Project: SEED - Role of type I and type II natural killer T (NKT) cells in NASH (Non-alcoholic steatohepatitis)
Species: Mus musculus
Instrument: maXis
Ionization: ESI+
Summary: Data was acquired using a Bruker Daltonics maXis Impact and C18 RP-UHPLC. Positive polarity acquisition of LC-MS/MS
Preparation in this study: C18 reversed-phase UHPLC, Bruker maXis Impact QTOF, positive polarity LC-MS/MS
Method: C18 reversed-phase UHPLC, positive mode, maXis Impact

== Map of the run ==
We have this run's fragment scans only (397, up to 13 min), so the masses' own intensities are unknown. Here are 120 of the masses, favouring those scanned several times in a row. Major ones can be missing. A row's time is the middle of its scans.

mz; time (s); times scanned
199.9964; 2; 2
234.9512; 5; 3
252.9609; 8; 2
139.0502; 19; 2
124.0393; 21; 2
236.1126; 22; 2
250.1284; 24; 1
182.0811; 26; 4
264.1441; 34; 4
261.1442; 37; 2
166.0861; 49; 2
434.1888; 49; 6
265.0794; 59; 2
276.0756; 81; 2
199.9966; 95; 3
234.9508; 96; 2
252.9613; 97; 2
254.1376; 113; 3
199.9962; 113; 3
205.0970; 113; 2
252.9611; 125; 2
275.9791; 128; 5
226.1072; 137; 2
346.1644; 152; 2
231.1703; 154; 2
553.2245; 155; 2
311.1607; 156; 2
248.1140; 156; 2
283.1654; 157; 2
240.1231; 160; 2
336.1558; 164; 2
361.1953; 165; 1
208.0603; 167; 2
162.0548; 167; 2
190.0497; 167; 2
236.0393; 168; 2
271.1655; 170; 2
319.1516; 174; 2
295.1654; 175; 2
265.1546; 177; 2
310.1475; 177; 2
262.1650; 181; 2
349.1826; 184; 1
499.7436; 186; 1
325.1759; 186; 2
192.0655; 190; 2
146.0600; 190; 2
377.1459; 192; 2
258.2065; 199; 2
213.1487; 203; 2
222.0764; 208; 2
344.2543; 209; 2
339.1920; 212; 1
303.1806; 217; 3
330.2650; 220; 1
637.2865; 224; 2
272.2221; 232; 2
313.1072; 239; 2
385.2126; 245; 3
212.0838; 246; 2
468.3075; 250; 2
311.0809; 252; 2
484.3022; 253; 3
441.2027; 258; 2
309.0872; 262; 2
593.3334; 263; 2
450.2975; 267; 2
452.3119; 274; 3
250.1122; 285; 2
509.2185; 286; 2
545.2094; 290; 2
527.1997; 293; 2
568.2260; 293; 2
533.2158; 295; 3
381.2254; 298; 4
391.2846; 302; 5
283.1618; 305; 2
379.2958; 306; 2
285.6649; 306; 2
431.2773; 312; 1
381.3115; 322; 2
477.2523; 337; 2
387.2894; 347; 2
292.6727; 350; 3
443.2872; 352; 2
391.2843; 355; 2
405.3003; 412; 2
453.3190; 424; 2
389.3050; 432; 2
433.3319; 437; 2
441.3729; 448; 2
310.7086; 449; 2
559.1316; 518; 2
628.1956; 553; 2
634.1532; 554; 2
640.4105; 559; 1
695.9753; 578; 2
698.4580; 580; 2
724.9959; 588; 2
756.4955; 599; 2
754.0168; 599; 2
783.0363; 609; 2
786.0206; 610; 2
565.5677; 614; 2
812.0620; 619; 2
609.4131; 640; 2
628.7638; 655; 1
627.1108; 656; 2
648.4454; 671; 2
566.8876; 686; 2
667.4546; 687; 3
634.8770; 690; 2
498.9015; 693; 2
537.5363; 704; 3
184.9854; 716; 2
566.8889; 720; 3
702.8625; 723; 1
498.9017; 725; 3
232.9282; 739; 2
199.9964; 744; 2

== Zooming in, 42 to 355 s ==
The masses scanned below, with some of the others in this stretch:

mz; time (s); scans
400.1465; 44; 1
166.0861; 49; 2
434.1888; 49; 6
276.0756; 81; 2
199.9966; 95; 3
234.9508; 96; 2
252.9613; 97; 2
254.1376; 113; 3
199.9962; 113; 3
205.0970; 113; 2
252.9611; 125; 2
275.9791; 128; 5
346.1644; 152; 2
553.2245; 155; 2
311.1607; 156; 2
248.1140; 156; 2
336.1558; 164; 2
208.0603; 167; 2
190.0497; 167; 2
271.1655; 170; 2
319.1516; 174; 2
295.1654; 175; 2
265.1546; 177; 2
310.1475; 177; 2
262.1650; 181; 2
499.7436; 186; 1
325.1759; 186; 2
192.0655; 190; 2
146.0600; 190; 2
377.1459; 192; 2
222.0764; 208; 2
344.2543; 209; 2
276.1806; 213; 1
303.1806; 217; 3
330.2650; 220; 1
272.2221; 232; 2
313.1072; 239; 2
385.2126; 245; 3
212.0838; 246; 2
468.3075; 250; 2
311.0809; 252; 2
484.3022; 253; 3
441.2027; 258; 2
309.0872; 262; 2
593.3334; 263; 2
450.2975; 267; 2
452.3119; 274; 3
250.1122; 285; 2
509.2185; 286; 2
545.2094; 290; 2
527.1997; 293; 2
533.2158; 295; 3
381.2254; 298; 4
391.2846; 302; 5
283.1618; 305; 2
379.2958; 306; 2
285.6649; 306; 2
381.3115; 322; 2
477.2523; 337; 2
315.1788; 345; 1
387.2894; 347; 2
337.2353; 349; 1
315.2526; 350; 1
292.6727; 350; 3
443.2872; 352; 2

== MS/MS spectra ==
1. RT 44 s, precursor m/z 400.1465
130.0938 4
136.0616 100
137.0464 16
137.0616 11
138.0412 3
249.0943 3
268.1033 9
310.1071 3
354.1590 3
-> [M+H]+ of C15H21N5O8; a weak lead is Nc1ncnc2c1ncn2C1OC(COC2OC(CO)C(O)C2O)C(O)C1O or something close to it. Class: Purine nucleosides.
Possible structures for C15H21N5O8 [M+H]+ (probability): Nc1ncnc2c1ncn2C1OC(COC2OC(CO)C(O)C2O)C(O)C1O 27% | Nc1ncnc2c1ncn2C1OC(CO)C(OC2OC(CO)C(O)C2O)C1O 18% | Nc1ncnc2c1ncn2C1OC(CO)C(O)C1OC1OC(CO)C(O)C1O 11% | Nc1ncnc2c1ncn2C1OC(COC2OCC(O)C(O)C2O)C(O)C1O 4% | OCC1OC(Nc2ncnc3c2ncn3C2OC(CO)C(O)C2O)C(O)C1O 4% | other 36%
Annotated peaks: 136.0616 C5H6N5+ | 137.0464 C5H5N4O+

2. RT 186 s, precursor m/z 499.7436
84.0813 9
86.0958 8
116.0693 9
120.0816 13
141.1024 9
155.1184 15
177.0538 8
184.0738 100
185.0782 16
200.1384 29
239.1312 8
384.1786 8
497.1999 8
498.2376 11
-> By mass alone: 155.1184 C8H15N2O+, 141.1024 C7H13N2O+, 86.0958 C5H12N+, 84.0813 C5H10N+.

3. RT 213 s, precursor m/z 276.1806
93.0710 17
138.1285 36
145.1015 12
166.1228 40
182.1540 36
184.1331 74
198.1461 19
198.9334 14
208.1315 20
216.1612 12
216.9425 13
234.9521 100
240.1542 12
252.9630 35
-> Tentative composition C13H26NO5+.

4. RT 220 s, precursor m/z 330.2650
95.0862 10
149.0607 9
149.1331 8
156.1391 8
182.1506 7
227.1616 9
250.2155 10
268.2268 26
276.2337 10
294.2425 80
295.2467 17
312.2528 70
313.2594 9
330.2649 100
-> Tentative composition C18H36NO4+.
Annotated peaks: 95.0862 C7H11+ | 149.1331 C11H17+ | 156.1391 C9H18NO+ | 268.2268 C16H30NO2+ | 294.2425 C18H32NO2+ | 312.2528 C18H34NO3+ | 330.2649 C18H36NO4+ (precursor)

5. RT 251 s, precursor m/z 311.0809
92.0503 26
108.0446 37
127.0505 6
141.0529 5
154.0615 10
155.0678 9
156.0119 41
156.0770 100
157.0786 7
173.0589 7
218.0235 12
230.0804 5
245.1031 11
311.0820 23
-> Likely Sulfadimethoxine, COc1cc(NS(=O)(=O)c2ccc(N)cc2)nc(OC)n1 (C12H14N4O4S, [M+H]+).
Possible structures for C12H14N4O4S [M+H]+ (probability): Sulfadimethoxine, COc1cc(NS(=O)(=O)c2ccc(N)cc2)nc(OC)n1 78% | sulphamoprine, COc1cc(OC)nc(NS(=O)(=O)c2ccc(N)cc2)n1 9% | Sulfadoxine, COc1ncnc(NS(=O)(=O)c2ccc(N)cc2)c1OC 5% | other 8%
Annotated peaks: 92.0503 C6H6N+ from *c1ccc(N)cc1 | 108.0446 C6H6NO+ | 127.0505 C5H7N2O2+ | 154.0615 C6H8N3O2+ from *Nc1cc(OC)nc(OC)n1 | 156.0119 C6H6NO2S+ from *S(=O)(=O)c1ccc(N)cc1 | 156.0770 C6H10N3O2+ from *Nc1cc(OC)nc(OC)n1 | 218.0235 C6H8N3O4S+ from *S(=O)(=O)Nc1cc(OC)nc(OC)n1 | 245.1031 C12H13N4O2+ | 311.0820 C12H15N4O4S+ (precursor)

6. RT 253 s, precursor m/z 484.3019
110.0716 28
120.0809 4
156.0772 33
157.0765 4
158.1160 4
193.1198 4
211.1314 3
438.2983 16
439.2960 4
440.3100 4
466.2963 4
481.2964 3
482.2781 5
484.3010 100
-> Tentative composition C24H42N3O7+. Class: Carboxylic acids and derivatives.
Annotated peaks: 110.0716 C5H8N3+ | 120.0809 C8H10N+ | 156.0772 C6H10N3O2+ | 157.0765 C10H9N2+ | 484.3010 C24H42N3O7+ (precursor)

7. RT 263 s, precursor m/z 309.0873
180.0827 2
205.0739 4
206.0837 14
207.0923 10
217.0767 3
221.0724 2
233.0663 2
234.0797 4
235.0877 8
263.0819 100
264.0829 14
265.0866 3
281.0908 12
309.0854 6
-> Likely Flazin, O=C(O)c1cc2c([nH]c3ccccc32)c(-c2ccc(CO)o2)n1 (C17H12N2O4, [M+H]+). Class: Harmala alkaloids.
Possible structures for C17H12N2O4 [M+H]+ (probability): Flazin, O=C(O)c1cc2c([nH]c3ccccc32)c(-c2ccc(CO)o2)n1 81% | other 19%
Annotated peaks: 206.0837 C14H10N2+• | 207.0923 C14H11N2+ | 263.0819 C16H11N2O2+ | 309.0854 C17H13N2O4+ (precursor)

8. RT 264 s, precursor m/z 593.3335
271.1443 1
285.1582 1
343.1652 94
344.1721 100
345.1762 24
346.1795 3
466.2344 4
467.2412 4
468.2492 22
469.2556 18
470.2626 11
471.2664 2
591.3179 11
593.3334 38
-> C33H45N4O6+; most likely C33H44N4O6 as [M+H]+. No structure assigned.
Possible structures for C33H44N4O6 [M+H]+ (probability): CCC1=C(C)C(=O)NC1CC1=NC(=Cc2[nH]c(CC3NC(=O)C(CC)C3C)c(C)c2CCC(=O)O)C(CCC(=O)O)=C1C (in silico) 12% | CCC=C(C)C(Cc1[nH]c(C=C2N=C(CC3NC(=O)C(C)=C3CC)C(C)=C2CCC(=O)O)c(CCC(=O)O)c1C)NC=O 4% | other 84%
Annotated peaks: 343.1652 C19H23N2O4+ | 344.1721 C19H24N2O4+• | 468.2492 C26H34N3O5+ | 469.2556 C26H35N3O5+• | 593.3334 C33H45N4O6+ (precursor)

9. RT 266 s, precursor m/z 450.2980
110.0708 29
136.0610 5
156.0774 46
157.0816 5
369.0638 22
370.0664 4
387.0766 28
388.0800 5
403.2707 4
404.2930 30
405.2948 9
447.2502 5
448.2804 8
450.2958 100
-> C24H40N3O5+; most likely C24H39N3O5 as [M+H]+. No structure assigned.

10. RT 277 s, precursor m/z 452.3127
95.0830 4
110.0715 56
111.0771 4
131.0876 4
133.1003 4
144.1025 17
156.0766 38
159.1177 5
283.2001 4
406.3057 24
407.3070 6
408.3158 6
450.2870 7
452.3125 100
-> C24H42N3O5+; most likely C24H41N3O5 as [M+H]+. No structure assigned. This scan alone may not settle the call.
Possible structures for C24H41N3O5 [M+H]+ (probability): O=C(O)CCCCCCCCCCCCCCCCC(=O)NC(Cc1cnc[nH]1)C(=O)O (in silico) 15% | other 85%
Annotated peaks: 110.0715 C5H8N3+ | 133.1003 C10H13+ | 144.1025 C7H14NO2+ | 156.0766 C6H10N3O2+ | 159.1177 C12H15+ | 406.3057 C23H40N3O3+ | 452.3125 C24H42N3O5+ (precursor)

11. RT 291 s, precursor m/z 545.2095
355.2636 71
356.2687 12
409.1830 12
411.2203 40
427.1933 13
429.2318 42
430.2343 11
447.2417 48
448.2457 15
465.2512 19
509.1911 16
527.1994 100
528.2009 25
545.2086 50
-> Mass differences fit H2O to 527.1994, SO3 to 465.2512.

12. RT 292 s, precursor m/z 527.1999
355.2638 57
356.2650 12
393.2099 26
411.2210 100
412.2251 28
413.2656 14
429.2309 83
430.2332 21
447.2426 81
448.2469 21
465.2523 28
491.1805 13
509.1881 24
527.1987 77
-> Mass differences fit H2O to 509.1881, SO3 to 447.2426.

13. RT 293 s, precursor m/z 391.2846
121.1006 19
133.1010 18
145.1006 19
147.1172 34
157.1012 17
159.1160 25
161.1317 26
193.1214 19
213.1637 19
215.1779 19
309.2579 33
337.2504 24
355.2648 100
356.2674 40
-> Ion formula C24H39O4+; adduct and structure open. Class: Steroids and steroid derivatives.
Annotated peaks: 121.1006 C9H13+ | 133.1010 C10H13+ | 145.1006 C11H13+ | 147.1172 C11H15+ | 157.1012 C12H13+ | 159.1160 C12H15+ | 161.1317 C12H17+ | 193.1214 C12H17O2+ | 213.1637 C16H21+ | 309.2579 C23H33+

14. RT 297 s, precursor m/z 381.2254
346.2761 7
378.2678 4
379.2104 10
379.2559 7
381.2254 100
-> Tentative composition C19H34NaO6+.

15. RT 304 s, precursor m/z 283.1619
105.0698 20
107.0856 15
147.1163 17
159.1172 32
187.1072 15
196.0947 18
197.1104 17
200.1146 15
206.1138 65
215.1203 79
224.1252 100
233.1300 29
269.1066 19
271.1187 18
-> No annotation.

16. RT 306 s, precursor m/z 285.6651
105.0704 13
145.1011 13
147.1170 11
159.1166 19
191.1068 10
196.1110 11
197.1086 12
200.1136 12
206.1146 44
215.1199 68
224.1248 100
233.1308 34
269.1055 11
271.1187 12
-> No confident match or formula.

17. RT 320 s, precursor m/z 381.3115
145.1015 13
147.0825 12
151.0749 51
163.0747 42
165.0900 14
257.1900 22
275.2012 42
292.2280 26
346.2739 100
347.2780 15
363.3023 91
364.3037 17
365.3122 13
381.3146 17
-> Tentative composition C22H41N2O3+.
Annotated peaks: 145.1015 C11H13+ | 151.0749 C9H11O2+ | 163.0747 C10H11O2+ | 165.0900 C10H13O2+ | 292.2280 C18H30NO2+ | 346.2739 C22H36NO2+ | 381.3146 C22H41N2O3+ (precursor)

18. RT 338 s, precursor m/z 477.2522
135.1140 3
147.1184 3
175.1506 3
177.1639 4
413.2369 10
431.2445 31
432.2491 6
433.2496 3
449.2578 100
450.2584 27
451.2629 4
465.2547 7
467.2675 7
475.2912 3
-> Mass differences fit CO to 449.2578, CH2O2 + H2O to 413.2369.

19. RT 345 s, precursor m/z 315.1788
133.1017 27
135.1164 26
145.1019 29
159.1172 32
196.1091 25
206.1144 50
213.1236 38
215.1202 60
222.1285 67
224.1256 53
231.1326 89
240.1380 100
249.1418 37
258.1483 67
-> Mass differences fit C6H12O6 to 135.1164. By mass alone: 159.1172 C12H15+, 135.1164 C10H15+, 133.1017 C10H13+.

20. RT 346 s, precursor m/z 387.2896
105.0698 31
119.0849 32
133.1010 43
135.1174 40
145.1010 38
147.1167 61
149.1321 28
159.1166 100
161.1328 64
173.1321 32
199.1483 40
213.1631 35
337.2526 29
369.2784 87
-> Likely COC(=O)CCC(C)C1CCC2C3C(O)C(O)C4CC(O)CCC4(C)C3CCC12C or a close isomer (C25H42O5, [M+H-2H2O]+).
Possible structures (probability): COC(=O)CCC(C)C1CCC2C3C(O)C(O)C4CC(O)CCC4(C)C3CCC12C as [M+H-2H2O]+ 23% | COC(=O)CCC(C)C1CCC2C3C(O)CC4(O)CC(O)CCC4(C)C3CCC12C as [M+H-2H2O]+ 8% | COC(=O)CCC(C)C1CCC2C3CC(=O)C4CC(O)CCC4(C)C3CCC12C as [M+H-H2O]+ 4% | other 65%
Annotated peaks: 105.0698 C8H9+ | 119.0849 C9H11+ | 133.1010 C10H13+ | 135.1174 C10H15+ | 145.1010 C11H13+ | 147.1167 C11H15+ | 149.1321 C11H17+ | 159.1166 C12H15+ | 161.1328 C12H17+ | 173.1321 C13H17+ | 199.1483 C15H19+ | 213.1631 C16H21+ | 337.2526 C24H33O+ | 369.2784 C25H37O2+

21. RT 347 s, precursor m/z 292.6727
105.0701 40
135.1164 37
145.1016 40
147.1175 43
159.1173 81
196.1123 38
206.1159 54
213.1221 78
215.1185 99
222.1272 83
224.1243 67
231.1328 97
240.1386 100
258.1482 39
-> No annotation.

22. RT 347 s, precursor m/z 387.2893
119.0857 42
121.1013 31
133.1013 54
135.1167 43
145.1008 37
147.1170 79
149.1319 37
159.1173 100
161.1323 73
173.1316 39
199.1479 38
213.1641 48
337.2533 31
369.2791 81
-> Likely COC(=O)CCC(C)C1CCC2C3C(O)C(O)C4CC(O)CCC4(C)C3CCC12C or a close isomer (C25H42O5, [M+H-2H2O]+). Class: Steroids and steroid derivatives.
Possible structures (probability): COC(=O)CCC(C)C1CCC2C3C(O)C(O)C4CC(O)CCC4(C)C3CCC12C as [M+H-2H2O]+ 23% | COC(=O)CCC(C)C1CCC2C3C(O)CC4(O)CC(O)CCC4(C)C3CCC12C as [M+H-2H2O]+ 8% | COC(=O)CCC(C)C1CCC2C3CC(=O)C4CC(O)CCC4(C)C3CCC12C as [M+H-H2O]+ 4% | other 65%
Annotated peaks: 119.0857 C9H11+ | 121.1013 C9H13+ | 133.1013 C10H13+ | 135.1167 C10H15+ | 145.1008 C11H13+ | 147.1170 C11H15+ | 149.1319 C11H17+ | 159.1173 C12H15+ | 161.1323 C12H17+ | 173.1316 C13H17+ | 199.1479 C15H19+ | 213.1641 C16H21+ | 337.2533 C24H33O+ | 369.2791 C25H37O2+

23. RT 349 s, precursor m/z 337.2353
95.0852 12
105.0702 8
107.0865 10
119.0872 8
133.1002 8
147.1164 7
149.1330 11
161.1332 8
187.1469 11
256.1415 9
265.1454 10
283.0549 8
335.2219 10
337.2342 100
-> Tentative composition C18H34NaO4+.

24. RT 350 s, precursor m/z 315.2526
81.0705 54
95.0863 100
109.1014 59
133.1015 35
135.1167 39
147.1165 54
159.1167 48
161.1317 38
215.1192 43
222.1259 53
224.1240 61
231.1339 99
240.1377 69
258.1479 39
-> Tentatively the lipid FA 18:1;O2 (C18H34O4, [M+H]+).

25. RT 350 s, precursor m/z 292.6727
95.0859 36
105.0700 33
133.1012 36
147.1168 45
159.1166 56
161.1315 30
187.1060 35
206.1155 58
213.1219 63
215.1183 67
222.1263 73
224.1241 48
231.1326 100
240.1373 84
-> Not annotated.

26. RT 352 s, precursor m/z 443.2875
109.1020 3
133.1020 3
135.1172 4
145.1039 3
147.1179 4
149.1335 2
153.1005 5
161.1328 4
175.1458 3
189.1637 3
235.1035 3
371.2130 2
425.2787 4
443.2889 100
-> By mass alone: 161.1328 C12H17+, 135.1172 C10H15+.

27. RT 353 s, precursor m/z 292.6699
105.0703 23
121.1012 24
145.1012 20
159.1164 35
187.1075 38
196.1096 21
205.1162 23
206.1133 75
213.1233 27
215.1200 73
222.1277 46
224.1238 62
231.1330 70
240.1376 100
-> No confident match or formula.

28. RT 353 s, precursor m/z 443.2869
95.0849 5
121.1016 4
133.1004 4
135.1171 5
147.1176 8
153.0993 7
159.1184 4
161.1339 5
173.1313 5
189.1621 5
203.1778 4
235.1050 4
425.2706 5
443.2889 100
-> By mass alone: 135.1171 C10H15+, 121.1016 C9H13+, 95.0849 C7H11+.

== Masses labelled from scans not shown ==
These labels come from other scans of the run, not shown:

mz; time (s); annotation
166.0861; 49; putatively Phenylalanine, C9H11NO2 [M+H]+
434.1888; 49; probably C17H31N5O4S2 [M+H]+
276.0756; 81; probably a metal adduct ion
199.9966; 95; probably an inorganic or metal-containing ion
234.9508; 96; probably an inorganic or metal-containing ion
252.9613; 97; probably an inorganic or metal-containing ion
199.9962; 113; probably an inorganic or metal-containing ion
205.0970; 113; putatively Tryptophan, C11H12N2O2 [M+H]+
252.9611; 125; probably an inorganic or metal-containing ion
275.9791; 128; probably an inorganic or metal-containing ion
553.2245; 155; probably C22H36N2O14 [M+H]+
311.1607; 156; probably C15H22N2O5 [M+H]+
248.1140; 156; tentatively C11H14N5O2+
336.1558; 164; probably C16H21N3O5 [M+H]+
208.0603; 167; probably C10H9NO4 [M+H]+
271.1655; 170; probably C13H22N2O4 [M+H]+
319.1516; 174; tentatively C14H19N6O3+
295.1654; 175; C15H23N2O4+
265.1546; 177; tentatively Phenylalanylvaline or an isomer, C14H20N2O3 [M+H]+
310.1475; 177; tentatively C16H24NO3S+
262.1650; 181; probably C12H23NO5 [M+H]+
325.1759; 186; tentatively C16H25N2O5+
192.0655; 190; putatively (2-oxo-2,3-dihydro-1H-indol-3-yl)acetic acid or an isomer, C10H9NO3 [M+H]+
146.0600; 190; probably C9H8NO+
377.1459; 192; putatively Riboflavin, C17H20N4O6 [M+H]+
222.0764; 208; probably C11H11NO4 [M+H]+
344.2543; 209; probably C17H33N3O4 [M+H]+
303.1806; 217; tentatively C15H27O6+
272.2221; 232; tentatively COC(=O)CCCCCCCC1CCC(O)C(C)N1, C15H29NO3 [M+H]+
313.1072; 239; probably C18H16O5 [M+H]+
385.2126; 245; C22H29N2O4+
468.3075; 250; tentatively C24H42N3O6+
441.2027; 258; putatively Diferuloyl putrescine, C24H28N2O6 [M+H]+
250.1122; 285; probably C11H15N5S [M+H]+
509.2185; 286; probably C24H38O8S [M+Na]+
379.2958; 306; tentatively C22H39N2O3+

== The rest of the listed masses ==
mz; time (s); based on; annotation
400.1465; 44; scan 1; tentatively Nc1ncnc2c1ncn2C1OC(COC2OC(CO)C(O)C2O)C(O)C1O or an isomer, C15H21N5O8 [M+H]+
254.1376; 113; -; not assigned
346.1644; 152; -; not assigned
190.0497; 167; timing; probably [M+H-H2O]+ of the molecule that gives 208.0603 (C10H9NO4)
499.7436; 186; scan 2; not assigned
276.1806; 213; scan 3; tentatively C13H26NO5+
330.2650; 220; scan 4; tentatively C18H36NO4+
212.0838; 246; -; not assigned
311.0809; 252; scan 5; likely Sulfadimethoxine, C12H14N4O4S [M+H]+, often an added standard
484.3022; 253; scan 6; tentatively C24H42N3O7+
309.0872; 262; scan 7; likely Flazin, C17H12N2O4 [M+H]+
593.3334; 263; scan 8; probably C33H44N4O6 [M+H]+
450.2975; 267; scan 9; probably C24H39N3O5 [M+H]+
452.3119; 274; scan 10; probably C24H41N3O5 [M+H]+
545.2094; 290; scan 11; not assigned
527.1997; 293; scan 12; not assigned
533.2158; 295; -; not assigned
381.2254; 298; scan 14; tentatively C19H34NaO6+
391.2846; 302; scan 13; C24H39O4+
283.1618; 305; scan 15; not assigned
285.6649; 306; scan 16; not assigned
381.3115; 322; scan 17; tentatively C22H41N2O3+
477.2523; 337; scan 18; not assigned
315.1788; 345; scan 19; not assigned
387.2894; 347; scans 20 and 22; likely COC(=O)CCC(C)C1CCC2C3C(O)C(O)C4CC(O)CCC4(C)C3CCC12C or an isomer, C25H42O5 [M+H-2H2O]+
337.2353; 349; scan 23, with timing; probably [M+Na]+ of the molecule that gives 315.2526 (tentatively FA 18:1;O2)
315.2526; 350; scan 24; tentatively FA 18:1;O2, C18H34O4 [M+H]+
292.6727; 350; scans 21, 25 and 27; not assigned
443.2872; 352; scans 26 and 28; not assigned

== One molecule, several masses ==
- At 167 s, 2 masses probably come from one molecule, C10H9NO4: 208.0603 [M+H]+ and 190.0497 [M+H-H2O]+.
- At 350 s, 2 masses probably come from one molecule, tentatively FA 18:1;O2 (C18H34O4): 315.2526 [M+H]+ and 337.2353 [M+Na]+.